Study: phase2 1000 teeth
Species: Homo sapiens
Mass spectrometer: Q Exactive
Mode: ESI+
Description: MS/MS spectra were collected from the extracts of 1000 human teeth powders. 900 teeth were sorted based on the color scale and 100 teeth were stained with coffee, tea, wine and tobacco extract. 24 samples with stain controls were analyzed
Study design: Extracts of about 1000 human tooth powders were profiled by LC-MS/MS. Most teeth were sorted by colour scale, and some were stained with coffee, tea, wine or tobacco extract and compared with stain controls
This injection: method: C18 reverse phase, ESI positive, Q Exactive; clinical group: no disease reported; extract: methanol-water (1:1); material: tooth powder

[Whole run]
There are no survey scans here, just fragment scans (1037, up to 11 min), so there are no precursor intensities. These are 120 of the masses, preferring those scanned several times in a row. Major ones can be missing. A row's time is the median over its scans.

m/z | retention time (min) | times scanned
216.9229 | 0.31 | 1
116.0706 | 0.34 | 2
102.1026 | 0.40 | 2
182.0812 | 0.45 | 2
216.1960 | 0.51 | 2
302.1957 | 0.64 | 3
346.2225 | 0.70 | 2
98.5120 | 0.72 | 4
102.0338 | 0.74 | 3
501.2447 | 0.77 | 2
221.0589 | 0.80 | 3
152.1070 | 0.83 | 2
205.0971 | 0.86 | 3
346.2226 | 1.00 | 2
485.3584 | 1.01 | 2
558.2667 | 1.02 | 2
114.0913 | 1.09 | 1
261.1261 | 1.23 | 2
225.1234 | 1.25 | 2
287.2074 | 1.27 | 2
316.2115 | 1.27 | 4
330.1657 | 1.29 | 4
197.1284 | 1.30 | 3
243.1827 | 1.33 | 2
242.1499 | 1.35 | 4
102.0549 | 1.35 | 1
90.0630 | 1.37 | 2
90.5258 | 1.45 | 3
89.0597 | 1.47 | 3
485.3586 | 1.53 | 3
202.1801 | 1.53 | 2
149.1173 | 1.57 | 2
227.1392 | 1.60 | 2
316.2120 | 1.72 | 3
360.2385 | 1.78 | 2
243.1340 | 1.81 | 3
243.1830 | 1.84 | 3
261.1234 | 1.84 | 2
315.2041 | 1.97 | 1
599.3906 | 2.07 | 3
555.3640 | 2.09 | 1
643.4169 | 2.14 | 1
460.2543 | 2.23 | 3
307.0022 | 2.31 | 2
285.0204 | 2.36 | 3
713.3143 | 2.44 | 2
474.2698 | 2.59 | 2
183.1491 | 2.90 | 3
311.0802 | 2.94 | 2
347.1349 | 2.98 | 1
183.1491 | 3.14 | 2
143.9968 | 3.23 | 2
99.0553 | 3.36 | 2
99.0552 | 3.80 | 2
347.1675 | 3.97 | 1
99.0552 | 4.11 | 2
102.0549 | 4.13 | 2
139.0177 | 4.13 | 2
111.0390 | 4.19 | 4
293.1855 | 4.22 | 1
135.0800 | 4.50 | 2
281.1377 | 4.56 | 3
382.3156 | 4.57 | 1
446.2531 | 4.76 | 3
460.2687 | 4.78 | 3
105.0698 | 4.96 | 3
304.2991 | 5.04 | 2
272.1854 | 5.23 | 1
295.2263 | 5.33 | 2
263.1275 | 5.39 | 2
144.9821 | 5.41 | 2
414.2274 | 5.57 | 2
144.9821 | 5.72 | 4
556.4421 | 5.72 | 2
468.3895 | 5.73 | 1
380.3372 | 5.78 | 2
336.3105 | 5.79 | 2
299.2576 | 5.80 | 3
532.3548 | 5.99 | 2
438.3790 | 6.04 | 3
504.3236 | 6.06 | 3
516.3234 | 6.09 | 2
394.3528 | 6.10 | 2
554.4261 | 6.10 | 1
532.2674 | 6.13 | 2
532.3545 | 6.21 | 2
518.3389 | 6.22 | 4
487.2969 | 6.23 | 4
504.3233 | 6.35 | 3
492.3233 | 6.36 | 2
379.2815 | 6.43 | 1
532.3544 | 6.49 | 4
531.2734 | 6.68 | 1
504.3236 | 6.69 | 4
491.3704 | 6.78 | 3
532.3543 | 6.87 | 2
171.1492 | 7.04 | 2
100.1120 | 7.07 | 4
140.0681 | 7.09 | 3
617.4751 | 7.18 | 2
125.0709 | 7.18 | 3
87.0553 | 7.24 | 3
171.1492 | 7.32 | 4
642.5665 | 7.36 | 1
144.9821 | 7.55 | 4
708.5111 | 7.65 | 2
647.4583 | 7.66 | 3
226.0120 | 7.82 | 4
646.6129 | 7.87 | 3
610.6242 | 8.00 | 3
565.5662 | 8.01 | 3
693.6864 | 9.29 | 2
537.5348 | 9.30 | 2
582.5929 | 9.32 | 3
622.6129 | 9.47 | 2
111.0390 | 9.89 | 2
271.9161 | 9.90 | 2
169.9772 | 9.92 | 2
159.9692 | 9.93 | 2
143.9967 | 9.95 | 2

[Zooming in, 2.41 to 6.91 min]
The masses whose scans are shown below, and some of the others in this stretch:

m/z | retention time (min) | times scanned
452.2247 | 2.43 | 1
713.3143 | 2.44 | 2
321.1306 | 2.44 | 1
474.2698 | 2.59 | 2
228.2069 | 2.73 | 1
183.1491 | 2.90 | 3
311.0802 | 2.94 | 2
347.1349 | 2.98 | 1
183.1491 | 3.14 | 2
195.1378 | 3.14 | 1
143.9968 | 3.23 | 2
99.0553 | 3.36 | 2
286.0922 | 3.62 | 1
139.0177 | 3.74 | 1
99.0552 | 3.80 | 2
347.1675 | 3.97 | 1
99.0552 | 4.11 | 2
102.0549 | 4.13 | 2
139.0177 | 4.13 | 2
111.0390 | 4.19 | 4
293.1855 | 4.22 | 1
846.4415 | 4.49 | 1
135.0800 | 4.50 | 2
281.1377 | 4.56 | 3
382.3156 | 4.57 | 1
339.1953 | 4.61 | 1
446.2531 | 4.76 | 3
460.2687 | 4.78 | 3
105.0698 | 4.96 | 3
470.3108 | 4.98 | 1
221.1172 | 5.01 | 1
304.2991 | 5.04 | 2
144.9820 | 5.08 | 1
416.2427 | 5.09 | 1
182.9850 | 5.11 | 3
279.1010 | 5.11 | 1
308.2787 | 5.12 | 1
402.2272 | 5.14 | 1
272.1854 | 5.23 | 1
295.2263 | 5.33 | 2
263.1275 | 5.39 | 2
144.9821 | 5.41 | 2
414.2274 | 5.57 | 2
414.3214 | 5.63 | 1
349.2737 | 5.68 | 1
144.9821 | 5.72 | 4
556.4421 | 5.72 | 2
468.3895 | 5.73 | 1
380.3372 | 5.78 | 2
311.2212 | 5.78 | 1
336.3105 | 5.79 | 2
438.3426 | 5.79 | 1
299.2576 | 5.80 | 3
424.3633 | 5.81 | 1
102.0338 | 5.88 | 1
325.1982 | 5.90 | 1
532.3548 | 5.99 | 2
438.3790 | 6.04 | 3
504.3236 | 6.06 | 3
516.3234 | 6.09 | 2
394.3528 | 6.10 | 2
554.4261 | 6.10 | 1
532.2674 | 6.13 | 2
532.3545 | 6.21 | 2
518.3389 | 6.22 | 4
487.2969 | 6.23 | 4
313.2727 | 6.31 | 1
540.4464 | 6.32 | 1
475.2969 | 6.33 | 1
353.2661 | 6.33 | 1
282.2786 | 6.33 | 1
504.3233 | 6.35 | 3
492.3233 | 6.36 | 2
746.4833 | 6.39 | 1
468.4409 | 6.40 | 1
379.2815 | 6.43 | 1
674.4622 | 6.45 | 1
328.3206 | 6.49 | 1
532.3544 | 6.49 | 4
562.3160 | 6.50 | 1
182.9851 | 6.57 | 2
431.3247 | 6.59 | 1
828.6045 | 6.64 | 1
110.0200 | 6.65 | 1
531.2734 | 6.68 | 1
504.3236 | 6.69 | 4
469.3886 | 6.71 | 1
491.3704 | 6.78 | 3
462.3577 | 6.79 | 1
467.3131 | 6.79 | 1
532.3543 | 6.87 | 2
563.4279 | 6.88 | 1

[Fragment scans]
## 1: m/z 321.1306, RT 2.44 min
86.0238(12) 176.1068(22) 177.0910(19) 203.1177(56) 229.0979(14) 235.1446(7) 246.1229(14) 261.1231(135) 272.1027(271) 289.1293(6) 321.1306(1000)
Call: Likely formula C15H22O6 ([M+Na]+, ion C15H22NaO6+). This ion alone may not settle the call.
Peak assignments: m/z 321.1306 C15H22NaO6+ precursor; m/z 177.0910 C11H13O2+

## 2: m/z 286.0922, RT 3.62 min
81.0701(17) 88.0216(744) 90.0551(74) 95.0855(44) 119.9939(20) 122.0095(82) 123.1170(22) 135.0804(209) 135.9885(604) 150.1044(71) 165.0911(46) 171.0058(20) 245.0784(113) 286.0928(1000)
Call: Ion formula probably C12H16NO7+. The call may need more than this one scan.

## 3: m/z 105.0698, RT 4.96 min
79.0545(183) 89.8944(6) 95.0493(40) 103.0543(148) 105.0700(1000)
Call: Ion formula C8H9+; adduct and structure open.

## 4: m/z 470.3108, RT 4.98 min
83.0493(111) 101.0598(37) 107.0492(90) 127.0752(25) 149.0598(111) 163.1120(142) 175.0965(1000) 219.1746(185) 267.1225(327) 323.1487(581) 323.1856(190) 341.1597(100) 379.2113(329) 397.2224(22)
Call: Likely formula C25H40O7 ([M+NH4]+, ion C25H44NO7+).
Chance of each structure for C25H40O7 [M+NH4]+: 20% CCC(=O)OCC(CO)(CO)COC(=O)CCc1cc(C(C)(C)C)c(O)c(C(C)(C)C)c1 (in silico); 80% none of these
Peak assignments: m/z 341.1597 C17H25O7+; m/z 323.1856 C18H27O5+; m/z 267.1225 C14H19O5+; m/z 219.1746 C15H23O+; m/z 175.0965 C8H15O4+; m/z 163.1120 C11H15O+; m/z 149.0598 C9H9O2+; m/z 107.0492 C7H7O+; m/z 83.0493 C5H7O+

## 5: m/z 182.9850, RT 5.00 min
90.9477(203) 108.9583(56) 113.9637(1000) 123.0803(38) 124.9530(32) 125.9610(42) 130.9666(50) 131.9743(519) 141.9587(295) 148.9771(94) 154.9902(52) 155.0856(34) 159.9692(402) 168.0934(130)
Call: Reads as inorganic or metal-containing ion.

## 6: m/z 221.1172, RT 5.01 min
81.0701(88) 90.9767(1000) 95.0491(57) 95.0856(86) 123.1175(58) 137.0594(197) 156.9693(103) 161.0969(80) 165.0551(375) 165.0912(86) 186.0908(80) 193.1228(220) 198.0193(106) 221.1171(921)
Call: Ion formula C13H17O3+; adduct and structure open.

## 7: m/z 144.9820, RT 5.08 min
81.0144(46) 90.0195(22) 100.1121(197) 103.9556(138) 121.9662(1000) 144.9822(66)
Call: Reads as inorganic or metal-containing ion. This scan alone may not settle the call.

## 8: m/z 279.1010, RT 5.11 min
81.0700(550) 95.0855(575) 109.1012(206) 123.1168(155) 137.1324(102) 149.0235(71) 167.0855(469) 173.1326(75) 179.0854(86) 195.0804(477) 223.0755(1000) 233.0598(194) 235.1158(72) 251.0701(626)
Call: Likely formula C18H14O3 ([M+H]+, ion C18H15O3+).
Chance of each structure for C18H14O3 [M+H]+: 35% 2-ethoxy-3-phenylnaphthalene-1,4-dione, CCOC1=C(c2ccccc2)C(=O)c2ccccc2C1=O; 5% 2-ethoxy-6-phenylnaphthalene-1,4-dione, CCOC1=CC(=O)c2cc(-c3ccccc3)ccc2C1=O; 60% none of these
Peak assignments: m/z 251.0701 C16H11O3+ (C2H4 lost); m/z 233.0598 C16H9O2+ (C2H6O lost); m/z 223.0755 C15H11O2+ (C3H4O lost); m/z 195.0804 C14H11O+ (C4H4O2 lost); m/z 179.0854 C14H11+; m/z 167.0855 C13H11+; m/z 149.0235 C8H5O3+; m/z 81.0700 C6H9+

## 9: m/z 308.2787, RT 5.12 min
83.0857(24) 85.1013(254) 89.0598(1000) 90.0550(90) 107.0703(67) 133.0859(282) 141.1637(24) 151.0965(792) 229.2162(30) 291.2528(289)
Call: Tentatively 2-[2-(2-decoxyethoxy)ethoxy]ethanol, CCCCCCCCCCOCCOCCOCCO or a related isomer (C16H34O4, [M+NH4]+). Class: Organooxygen compounds.
Peak assignments: m/z 291.2528 C16H35O4+ (NH3 lost); m/z 151.0965 C6H15O4+; m/z 107.0703 C4H11O3+; m/z 85.1013 C6H13+

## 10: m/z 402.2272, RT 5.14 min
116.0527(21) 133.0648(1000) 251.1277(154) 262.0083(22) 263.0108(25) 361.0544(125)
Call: Likely formula C23H28O5 ([M+NH4]+, ion C23H32NO5+). Class: Benzene and substituted derivatives. This scan alone may not settle the call.
Chance of each structure for C23H28O5 [M+NH4]+: 18% C=C(C)C(=O)OCCOc1ccc(C(C)(C)c2ccc(OCCO)cc2)cc1 (in silico); 82% none of these
Peak assignments: m/z 251.1277 C14H19O4+; m/z 133.0648 C9H9O+

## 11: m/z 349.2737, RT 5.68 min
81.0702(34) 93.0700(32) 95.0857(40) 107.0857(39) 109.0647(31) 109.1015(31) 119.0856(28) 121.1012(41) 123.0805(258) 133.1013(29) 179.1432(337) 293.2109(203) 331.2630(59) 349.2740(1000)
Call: Likely formula C22H36O3 ([M+H]+, ion C22H37O3+).
Chance of each structure for C22H36O3 [M+H]+: 34% 12,15-Epoxy-13,14-dimethyleicosa-10,12,14-trienoic acid, CCCCCc1oc(C=CCCCCCCCCC(=O)O)c(C)c1C; 66% none of these
Peak assignments: m/z 349.2740 C22H37O3+ precursor; m/z 331.2630 C22H35O2+ (H2O lost); m/z 293.2109 C18H29O3+ (C4H8 lost); m/z 179.1432 C12H19O+; m/z 133.1013 C10H13+; m/z 123.0805 C8H11O+; m/z 121.1012 C9H13+; m/z 119.0856 C9H11+; m/z 109.1015 C8H13+; m/z 109.0647 C7H9O+; m/z 107.0857 C8H11+; m/z 95.0857 C7H11+; m/z 93.0700 C7H9+; m/z 81.0702 C6H9+

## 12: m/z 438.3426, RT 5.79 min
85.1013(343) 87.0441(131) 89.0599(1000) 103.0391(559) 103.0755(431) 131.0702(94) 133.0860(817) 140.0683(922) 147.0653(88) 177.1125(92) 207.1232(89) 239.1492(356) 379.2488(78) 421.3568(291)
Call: Likely formula C22H44O7 ([M+NH4]+, ion C22H48NO7+).
Peak assignments: m/z 239.1492 C10H23O6+; m/z 207.1232 C9H19O5+; m/z 177.1125 C8H17O4+; m/z 147.0653 C6H11O4+; m/z 133.0860 C6H13O3+; m/z 131.0702 C6H11O3+; m/z 103.0755 C5H11O2+; m/z 103.0391 C4H7O3+; m/z 89.0599 C4H9O2+; m/z 87.0441 C4H7O2+; m/z 85.1013 C6H13+

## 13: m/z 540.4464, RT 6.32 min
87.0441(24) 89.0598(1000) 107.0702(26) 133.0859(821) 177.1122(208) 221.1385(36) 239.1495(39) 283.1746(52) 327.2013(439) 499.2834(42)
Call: Tentatively CCCCCCCCCCCCCCOCCOCCOCCOCCOCCOCCOCCO or a related isomer (C28H58O8, [M+NH4]+). Class: Organooxygen compounds.
Peak assignments: m/z 327.2013 C14H31O8+; m/z 283.1746 C12H27O7+

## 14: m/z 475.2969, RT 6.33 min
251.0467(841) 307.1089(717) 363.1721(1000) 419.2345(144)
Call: [M+H]+ of C28H43O4P; best candidate, uncertain: bis(2,4-ditert-butylphenyl) hydrogen phosphate, CC(C)(C)c1ccc(OP(=O)(O)Oc2ccc(C(C)(C)C)cc2C(C)(C)C)c(C(C)(C)C)c1. Class: Organic phosphoric acids and derivatives.
Chance of each structure for C28H43O4P [M+H]+: 51% bis(2,4-ditert-butylphenyl) hydrogen phosphate, CC(C)(C)c1ccc(OP(=O)(O)Oc2ccc(C(C)(C)C)cc2C(C)(C)C)c(C(C)(C)C)c1; 49% none of these
Peak assignments: m/z 419.2345 C24H36O4P+ (C4H8 lost); m/z 363.1721 C20H28O4P+; m/z 307.1089 C16H20O4P+; m/z 251.0467 C12H12O4P+

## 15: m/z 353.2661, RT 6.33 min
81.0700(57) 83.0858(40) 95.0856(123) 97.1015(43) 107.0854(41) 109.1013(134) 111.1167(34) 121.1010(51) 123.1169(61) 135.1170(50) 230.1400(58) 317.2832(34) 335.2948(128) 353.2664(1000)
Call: Ion formula C19H38NaO4+; adduct and structure open. This scan alone may not settle the call.
Peak assignments: m/z 353.2664 C19H38NaO4+ precursor; m/z 135.1170 C10H15+; m/z 123.1169 C9H15+; m/z 121.1010 C9H13+; m/z 111.1167 C8H15+; m/z 109.1013 C8H13+; m/z 107.0854 C8H11+; m/z 97.1015 C7H13+; m/z 95.0856 C7H11+; m/z 83.0858 C6H11+; m/z 81.0700 C6H9+

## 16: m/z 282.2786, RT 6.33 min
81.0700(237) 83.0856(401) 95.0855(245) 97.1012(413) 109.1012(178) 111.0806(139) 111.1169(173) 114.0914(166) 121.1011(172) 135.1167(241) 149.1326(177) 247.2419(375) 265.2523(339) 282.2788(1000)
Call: A weak lead: FA 18:1 amide, C18H35NO, [M+H]+.
Peak assignments: m/z 282.2788 C18H36NO+ precursor; m/z 265.2523 C18H33O+ (NH3 lost); m/z 247.2419 C18H31+ (H2O + NH3 lost); m/z 149.1326 C11H17+; m/z 135.1167 C10H15+; m/z 121.1011 C9H13+; m/z 114.0914 C6H12NO+; m/z 111.1169 C8H15+; m/z 111.0806 C7H11O+; m/z 109.1012 C8H13+; m/z 97.1012 C7H13+; m/z 95.0855 C7H11+; m/z 83.0856 C6H11+; m/z 81.0700 C6H9+

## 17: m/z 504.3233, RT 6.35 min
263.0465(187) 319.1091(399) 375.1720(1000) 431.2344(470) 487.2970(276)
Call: [M+NH4]+ of C29H43O4P; best candidate, uncertain: CC(C)(C)c1cc2c(c(C(C)(C)C)c1)OP(=O)(O)Oc1c(cc(C(C)(C)C)cc1C(C)(C)C)C2.
Chance of each structure for C29H43O4P [M+NH4]+: 63% CC(C)(C)c1cc2c(c(C(C)(C)C)c1)OP(=O)(O)Oc1c(cc(C(C)(C)C)cc1C(C)(C)C)C2; 37% none of these
Peak assignments: m/z 487.2970 C29H44O4P+ (NH3 lost); m/z 431.2344 C25H36O4P+ (C4H11N lost); m/z 375.1720 C21H28O4P+; m/z 319.1091 C17H20O4P+; m/z 263.0465 C13H12O4P+

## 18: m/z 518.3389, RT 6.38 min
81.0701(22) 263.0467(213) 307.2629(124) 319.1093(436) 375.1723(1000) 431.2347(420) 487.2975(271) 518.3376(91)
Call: Precursor loses CH5N to 487.2975. Tentative formulas, best first: C30H49NO4P+, score 0.42.

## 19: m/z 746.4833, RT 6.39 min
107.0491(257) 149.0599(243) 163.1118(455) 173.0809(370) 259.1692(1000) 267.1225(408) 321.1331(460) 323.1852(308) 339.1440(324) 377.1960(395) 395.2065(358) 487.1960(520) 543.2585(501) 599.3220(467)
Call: Likely formula C42H64O10 ([M+NH4]+, ion C42H68NO10+). Class: Benzene and substituted derivatives.
Chance of each structure for C42H64O10 [M+NH4]+: 6% CC(C)(C)c1cc(CCC(=O)OCC(CO)(COC(=O)CCO)COC(=O)CCc2cc(C(C)(C)C)c(O)c(C(C)(C)C)c2)cc(C(C)(C)C)c1O (in silico); 6% CC(C)(C)c1cc(CCC(=O)OCC(CO)(COCCC(=O)O)COC(=O)CCc2cc(C(C)(C)C)c(O)c(C(C)(C)C)c2)cc(C(C)(C)C)c1O (in silico); 88% none of these
Peak assignments: m/z 395.2065 C21H31O7+; m/z 377.1960 C21H29O6+; m/z 339.1440 C17H23O7+; m/z 323.1852 C18H27O5+; m/z 321.1331 C17H21O6+; m/z 267.1225 C14H19O5+; m/z 259.1692 C17H23O2+; m/z 173.0809 C8H13O4+; m/z 163.1118 C11H15O+; m/z 149.0599 C9H9O2+; m/z 107.0491 C7H7O+

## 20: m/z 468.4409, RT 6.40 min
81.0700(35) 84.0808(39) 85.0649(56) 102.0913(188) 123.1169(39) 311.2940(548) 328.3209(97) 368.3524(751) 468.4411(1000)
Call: [M+H]+ of C29H57NO3; probably CCCCCCCCCCCCCCCCCC(=O)OCCN1C(C)(C)CC(O)CC1(C)C or a near isomer. Class: Fatty Acyls.
Peak assignments: m/z 468.4411 C29H58NO3+ precursor; m/z 368.3524 C23H46NO2+; m/z 328.3209 C20H42NO2+; m/z 311.2940 C20H39O2+; m/z 123.1169 C9H15+; m/z 102.0913 C5H12NO+; m/z 85.0649 C5H9O+; m/z 84.0808 C5H10N+; m/z 81.0700 C6H9+

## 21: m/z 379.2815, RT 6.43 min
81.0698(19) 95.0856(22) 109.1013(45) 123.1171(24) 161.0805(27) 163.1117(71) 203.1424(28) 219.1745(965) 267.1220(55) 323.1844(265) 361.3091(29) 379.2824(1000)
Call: Ion formula probably C23H39O4+.
Peak assignments: m/z 379.2824 C23H39O4+ precursor; m/z 219.1745 C15H23O+; m/z 163.1117 C11H15O+; m/z 109.1013 C8H13+

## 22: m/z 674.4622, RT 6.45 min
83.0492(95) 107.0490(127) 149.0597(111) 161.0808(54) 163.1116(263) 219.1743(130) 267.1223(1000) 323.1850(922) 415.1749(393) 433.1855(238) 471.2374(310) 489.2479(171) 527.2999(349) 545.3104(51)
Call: [M+NH4]+ of C39H60O8, probably CC(C)(C)c1cc(CCC(=O)OCC(CO)(CO)COC(=O)CCc2cc(C(C)(C)C)c(O)c(C(C)(C)C)c2)cc(C(C)(C)C)c1O. Class: Benzene and substituted derivatives.
Chance of each structure for C39H60O8 [M+NH4]+: 77% CC(C)(C)c1cc(CCC(=O)OCC(CO)(CO)COC(=O)CCc2cc(C(C)(C)C)c(O)c(C(C)(C)C)c2)cc(C(C)(C)C)c1O; 23% none of these
Peak assignments: m/z 545.3104 C31H45O8+; m/z 489.2479 C27H37O8+; m/z 433.1855 C23H29O8+; m/z 323.1850 C18H27O5+; m/z 267.1223 C14H19O5+; m/z 219.1743 C15H23O+; m/z 163.1116 C11H15O+; m/z 161.0808 C7H13O4+; m/z 149.0597 C9H9O2+; m/z 107.0490 C7H7O+ hydroxybenzyl; m/z 83.0492 C5H7O+

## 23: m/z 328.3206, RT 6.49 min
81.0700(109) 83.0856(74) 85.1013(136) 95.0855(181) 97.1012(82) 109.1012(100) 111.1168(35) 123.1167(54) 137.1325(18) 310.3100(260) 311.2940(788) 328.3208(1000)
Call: [M+H]+ of C20H41NO2; probably NAE 18:0, CCCCCCCCCCCCCCCCCC(=O)NCCO or a near isomer. Class: Organonitrogen compounds.
Peak assignments: m/z 328.3208 C20H42NO2+ precursor; m/z 311.2940 C20H39O2+ (NH3 lost); m/z 310.3100 C20H40NO+ (H2O lost); m/z 123.1167 C9H15+; m/z 111.1168 C8H15+; m/z 109.1012 C8H13+; m/z 97.1012 C7H13+; m/z 95.0855 C7H11+; m/z 85.1013 C6H13+; m/z 83.0856 C6H11+; m/z 81.0700 C6H9+

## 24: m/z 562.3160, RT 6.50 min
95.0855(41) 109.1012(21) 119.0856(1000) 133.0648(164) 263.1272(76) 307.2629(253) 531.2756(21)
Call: Tentative formulas, best first: C34H44NO6+, score 0.60. Under C34H44NO6+: assigned product ions: 307.2629 C20H35O2+, 263.1272 C15H19O4+, 133.0648 C9H9O+, 119.0856 C9H11+, 95.0855 C7H11+.

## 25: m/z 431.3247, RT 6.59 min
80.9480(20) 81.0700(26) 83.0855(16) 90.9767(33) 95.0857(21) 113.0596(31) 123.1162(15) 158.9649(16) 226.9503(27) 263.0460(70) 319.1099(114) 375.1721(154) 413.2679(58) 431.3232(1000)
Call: Ion formula probably C24H44N2NaO3+. This ion alone may not settle the call.

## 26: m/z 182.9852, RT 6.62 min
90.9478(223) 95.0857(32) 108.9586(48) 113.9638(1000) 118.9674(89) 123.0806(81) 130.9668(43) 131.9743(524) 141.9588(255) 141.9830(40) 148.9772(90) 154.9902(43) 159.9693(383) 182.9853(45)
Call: Reads as inorganic or metal-containing ion.

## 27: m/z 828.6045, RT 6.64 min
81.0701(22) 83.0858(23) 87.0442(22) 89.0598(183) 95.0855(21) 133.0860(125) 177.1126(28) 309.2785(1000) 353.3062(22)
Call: Tentatively CCCCCCCCC=CCCCCCCCC(=O)OCCOCCOCCOCCOCCOCCOCCOCCOCCOCCOCCOCCO or a related isomer (C42H82O14, [M+NH4]+).
Peak assignments: m/z 309.2785 C20H37O2+; m/z 133.0860 C6H13O3+; m/z 89.0598 C4H9O2+

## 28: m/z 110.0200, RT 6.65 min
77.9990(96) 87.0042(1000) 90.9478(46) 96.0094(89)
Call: Reads as inorganic or metal-containing ion. This scan alone may not settle the call.

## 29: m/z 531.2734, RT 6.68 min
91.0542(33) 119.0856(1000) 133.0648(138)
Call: Ion formula probably C31H40NaO6+. This ion alone may not settle the call.
Peak assignments: m/z 133.0648 C9H9O+; m/z 119.0856 C9H11+

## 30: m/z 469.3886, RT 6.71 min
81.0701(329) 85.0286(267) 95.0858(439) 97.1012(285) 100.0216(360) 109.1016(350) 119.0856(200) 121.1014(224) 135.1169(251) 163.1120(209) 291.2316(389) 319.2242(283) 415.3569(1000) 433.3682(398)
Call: Ion formula probably C28H53O5+. This scan alone may not settle the call.
Peak assignments: m/z 433.3682 C28H49O3+ (2 H2O lost); m/z 415.3569 C28H47O2+ (3 H2O lost); m/z 163.1120 C11H15O+; m/z 135.1169 C10H15+; m/z 121.1014 C9H13+; m/z 119.0856 C9H11+; m/z 109.1016 C8H13+; m/z 97.1012 C7H13+; m/z 95.0858 C7H11+; m/z 85.0286 C4H5O2+; m/z 81.0701 C6H9+

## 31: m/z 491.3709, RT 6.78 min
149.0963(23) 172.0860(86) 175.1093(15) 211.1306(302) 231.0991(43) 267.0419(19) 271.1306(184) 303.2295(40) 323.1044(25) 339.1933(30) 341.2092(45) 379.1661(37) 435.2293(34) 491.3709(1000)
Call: Ion formula probably C28H52NaO5+.
Peak assignments: m/z 491.3709 C28H52NaO5+ precursor; m/z 303.2295 C18H32NaO2+; m/z 211.1306 C10H20NaO3+; m/z 175.1093 C10H16NaO+; m/z 149.0963 C10H13O+

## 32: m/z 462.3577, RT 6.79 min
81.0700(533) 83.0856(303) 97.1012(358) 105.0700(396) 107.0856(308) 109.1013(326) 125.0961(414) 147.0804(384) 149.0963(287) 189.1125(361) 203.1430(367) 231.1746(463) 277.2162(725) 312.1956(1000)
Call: Tentative formulas, best first: C28H48NO4+, score 0.82. If right, neutral C28H47NO4, [M+H]+. Under C28H48NO4+: peaks explained: 277.2162 C18H29O2+, 231.1746 C16H23O+, 203.1430 C14H19O+, 189.1125 C9H17O4+, 149.0963 C10H13O+, 147.0804 C10H11O+, 125.0961 C8H13O+, 109.1013 C8H13+, 107.0856 C8H11+, 105.0700 C8H9+, 97.1012 C7H13+, 83.0856 C6H11+, 81.0700 C6H9+.

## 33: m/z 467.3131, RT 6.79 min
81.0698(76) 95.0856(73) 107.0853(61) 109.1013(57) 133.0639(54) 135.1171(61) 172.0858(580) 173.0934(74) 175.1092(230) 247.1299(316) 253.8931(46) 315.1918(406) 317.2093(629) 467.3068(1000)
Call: Fragments with one fitting formula: 135.1171 C10H15+, 109.1013 C8H13+, 107.0853 C8H11+, 95.0856 C7H11+, 81.0698 C6H9+. Tentative formulas, best first: C28H44NaO4+, score 0.12.

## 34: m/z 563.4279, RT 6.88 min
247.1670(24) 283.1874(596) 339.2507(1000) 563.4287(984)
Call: Ion formula probably C32H60NaO6+.
Peak assignments: m/z 563.4287 C32H60NaO6+ precursor; m/z 339.2507 C18H36NaO4+; m/z 283.1874 C14H28NaO4+

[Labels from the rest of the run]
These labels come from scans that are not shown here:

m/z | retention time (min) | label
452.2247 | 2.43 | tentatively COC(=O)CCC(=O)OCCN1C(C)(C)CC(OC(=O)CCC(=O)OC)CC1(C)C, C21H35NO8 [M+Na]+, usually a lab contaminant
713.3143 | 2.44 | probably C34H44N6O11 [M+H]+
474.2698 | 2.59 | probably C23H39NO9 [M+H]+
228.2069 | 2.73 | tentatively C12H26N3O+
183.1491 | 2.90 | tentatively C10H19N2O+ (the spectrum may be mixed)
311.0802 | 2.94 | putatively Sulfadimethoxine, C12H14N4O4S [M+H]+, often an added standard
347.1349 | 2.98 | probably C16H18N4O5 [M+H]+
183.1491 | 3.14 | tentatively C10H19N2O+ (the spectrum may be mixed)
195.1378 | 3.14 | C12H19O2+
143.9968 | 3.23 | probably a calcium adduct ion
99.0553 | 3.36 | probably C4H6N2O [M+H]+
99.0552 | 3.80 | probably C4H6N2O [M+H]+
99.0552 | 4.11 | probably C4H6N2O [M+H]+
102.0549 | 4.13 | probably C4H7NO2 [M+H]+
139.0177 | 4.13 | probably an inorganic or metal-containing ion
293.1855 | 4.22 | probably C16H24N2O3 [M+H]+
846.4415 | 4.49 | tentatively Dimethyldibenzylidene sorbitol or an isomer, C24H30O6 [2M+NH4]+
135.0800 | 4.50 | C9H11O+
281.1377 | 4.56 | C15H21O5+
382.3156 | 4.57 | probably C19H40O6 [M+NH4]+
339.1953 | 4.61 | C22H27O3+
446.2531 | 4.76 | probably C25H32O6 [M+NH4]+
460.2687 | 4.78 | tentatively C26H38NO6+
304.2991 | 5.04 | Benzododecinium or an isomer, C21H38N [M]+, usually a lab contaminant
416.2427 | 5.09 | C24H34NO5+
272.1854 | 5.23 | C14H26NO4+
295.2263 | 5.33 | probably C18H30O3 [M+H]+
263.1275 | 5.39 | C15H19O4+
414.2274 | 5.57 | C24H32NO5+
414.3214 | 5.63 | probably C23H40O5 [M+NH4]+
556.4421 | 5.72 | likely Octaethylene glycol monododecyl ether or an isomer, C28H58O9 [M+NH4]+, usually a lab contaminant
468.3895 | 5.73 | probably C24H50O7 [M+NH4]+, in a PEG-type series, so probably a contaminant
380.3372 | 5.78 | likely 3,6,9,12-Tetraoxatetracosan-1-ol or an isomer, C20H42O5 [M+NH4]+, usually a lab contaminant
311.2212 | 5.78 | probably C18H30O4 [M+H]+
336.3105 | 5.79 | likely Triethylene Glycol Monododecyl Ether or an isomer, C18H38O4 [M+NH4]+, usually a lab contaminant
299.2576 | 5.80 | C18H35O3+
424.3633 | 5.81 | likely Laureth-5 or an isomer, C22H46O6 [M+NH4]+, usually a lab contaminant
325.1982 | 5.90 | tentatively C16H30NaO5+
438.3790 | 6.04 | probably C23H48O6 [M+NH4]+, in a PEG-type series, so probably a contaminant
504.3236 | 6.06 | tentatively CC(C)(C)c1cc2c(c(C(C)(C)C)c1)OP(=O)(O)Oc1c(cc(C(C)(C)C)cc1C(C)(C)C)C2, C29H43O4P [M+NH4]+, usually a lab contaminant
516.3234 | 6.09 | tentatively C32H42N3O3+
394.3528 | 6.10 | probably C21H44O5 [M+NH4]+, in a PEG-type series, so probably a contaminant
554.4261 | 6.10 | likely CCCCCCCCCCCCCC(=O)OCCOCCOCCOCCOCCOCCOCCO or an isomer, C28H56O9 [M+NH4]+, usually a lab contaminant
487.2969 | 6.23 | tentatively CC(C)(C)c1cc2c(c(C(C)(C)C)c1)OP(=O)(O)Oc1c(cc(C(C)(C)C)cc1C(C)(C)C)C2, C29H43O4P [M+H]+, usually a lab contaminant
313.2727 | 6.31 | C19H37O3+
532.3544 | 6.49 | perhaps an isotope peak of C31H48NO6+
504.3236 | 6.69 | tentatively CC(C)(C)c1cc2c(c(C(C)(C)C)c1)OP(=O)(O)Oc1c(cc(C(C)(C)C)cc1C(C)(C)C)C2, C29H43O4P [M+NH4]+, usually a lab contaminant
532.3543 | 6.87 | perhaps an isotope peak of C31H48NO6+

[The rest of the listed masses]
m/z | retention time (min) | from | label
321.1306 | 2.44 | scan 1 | probably C15H22O6 [M+Na]+
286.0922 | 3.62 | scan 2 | tentatively C12H16NO7+
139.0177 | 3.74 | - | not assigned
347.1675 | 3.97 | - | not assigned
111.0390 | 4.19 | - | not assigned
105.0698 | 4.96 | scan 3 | probably C8H9+
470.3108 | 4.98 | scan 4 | probably C25H40O7 [M+NH4]+
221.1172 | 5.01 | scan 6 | probably C13H17O3+
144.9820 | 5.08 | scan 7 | probably an inorganic or metal-containing ion
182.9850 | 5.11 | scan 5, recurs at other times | probably an inorganic or metal-containing ion (perhaps background, or a peak's tail)
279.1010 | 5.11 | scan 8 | probably C18H14O3 [M+H]+
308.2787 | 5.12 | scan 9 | tentatively 2-[2-(2-decoxyethoxy)ethoxy]ethanol or an isomer, C16H34O4 [M+NH4]+, usually a lab contaminant
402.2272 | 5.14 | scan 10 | probably C23H28O5 [M+NH4]+
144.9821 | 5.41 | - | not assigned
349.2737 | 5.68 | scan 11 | probably C22H36O3 [M+H]+
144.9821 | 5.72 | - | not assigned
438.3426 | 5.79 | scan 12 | probably C22H44O7 [M+NH4]+
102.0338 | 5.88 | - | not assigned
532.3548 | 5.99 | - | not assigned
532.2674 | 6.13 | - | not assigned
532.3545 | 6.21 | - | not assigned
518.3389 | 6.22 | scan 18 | not assigned
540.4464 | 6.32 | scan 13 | tentatively CCCCCCCCCCCCCCOCCOCCOCCOCCOCCOCCOCCO or an isomer, C28H58O8 [M+NH4]+, usually a lab contaminant
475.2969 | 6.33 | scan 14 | tentatively bis(2,4-ditert-butylphenyl) hydrogen phosphate, C28H43O4P [M+H]+, usually a lab contaminant
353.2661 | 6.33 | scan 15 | probably C19H38NaO4+
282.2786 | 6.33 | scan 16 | tentatively FA 18:1 amide, C18H35NO [M+H]+, usually a lab contaminant
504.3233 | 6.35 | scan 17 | tentatively CC(C)(C)c1cc2c(c(C(C)(C)C)c1)OP(=O)(O)Oc1c(cc(C(C)(C)C)cc1C(C)(C)C)C2, C29H43O4P [M+NH4]+, usually a lab contaminant
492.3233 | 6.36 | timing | probably [M+NH4]+ of the molecule that gives 475.2969 (C28H43O4P), usually a lab contaminant
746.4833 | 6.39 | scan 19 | probably C42H64O10 [M+NH4]+
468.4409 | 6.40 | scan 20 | likely CCCCCCCCCCCCCCCCCC(=O)OCCN1C(C)(C)CC(O)CC1(C)C or an isomer, C29H57NO3 [M+H]+, usually a lab contaminant
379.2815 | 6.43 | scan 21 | tentatively C23H39O4+
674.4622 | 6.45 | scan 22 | likely CC(C)(C)c1cc(CCC(=O)OCC(CO)(CO)COC(=O)CCc2cc(C(C)(C)C)c(O)c(C(C)(C)C)c2)cc(C(C)(C)C)c1O, C39H60O8 [M+NH4]+, usually a lab contaminant
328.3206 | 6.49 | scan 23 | likely NAE 18:0 or an isomer, C20H41NO2 [M+H]+
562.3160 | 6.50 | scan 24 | not assigned
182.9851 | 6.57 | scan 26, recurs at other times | probably an inorganic or metal-containing ion (perhaps background, or a peak's tail)
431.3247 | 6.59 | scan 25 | tentatively C24H44N2NaO3+
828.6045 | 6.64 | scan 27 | tentatively CCCCCCCCC=CCCCCCCCC(=O)OCCOCCOCCOCCOCCOCCOCCOCCOCCOCCOCCOCCO or an isomer, C42H82O14 [M+NH4]+, usually a lab contaminant
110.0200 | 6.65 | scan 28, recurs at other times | probably an inorganic or metal-containing ion (perhaps background, or a peak's tail)
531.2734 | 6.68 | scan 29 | tentatively C31H40NaO6+
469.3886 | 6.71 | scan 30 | tentatively C28H53O5+
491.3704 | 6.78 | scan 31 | tentatively C28H52NaO5+
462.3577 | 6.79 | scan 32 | not assigned
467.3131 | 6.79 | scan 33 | not assigned
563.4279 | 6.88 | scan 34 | tentatively C32H60NaO6+

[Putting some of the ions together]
- At 6.33 min, 2 masses probably come from one molecule, tentatively bis(2,4-ditert-butylphenyl) hydrogen phosphate (C28H43O4P), usually a lab contaminant: 475.2969 [M+H]+ and 492.3233 [M+NH4]+.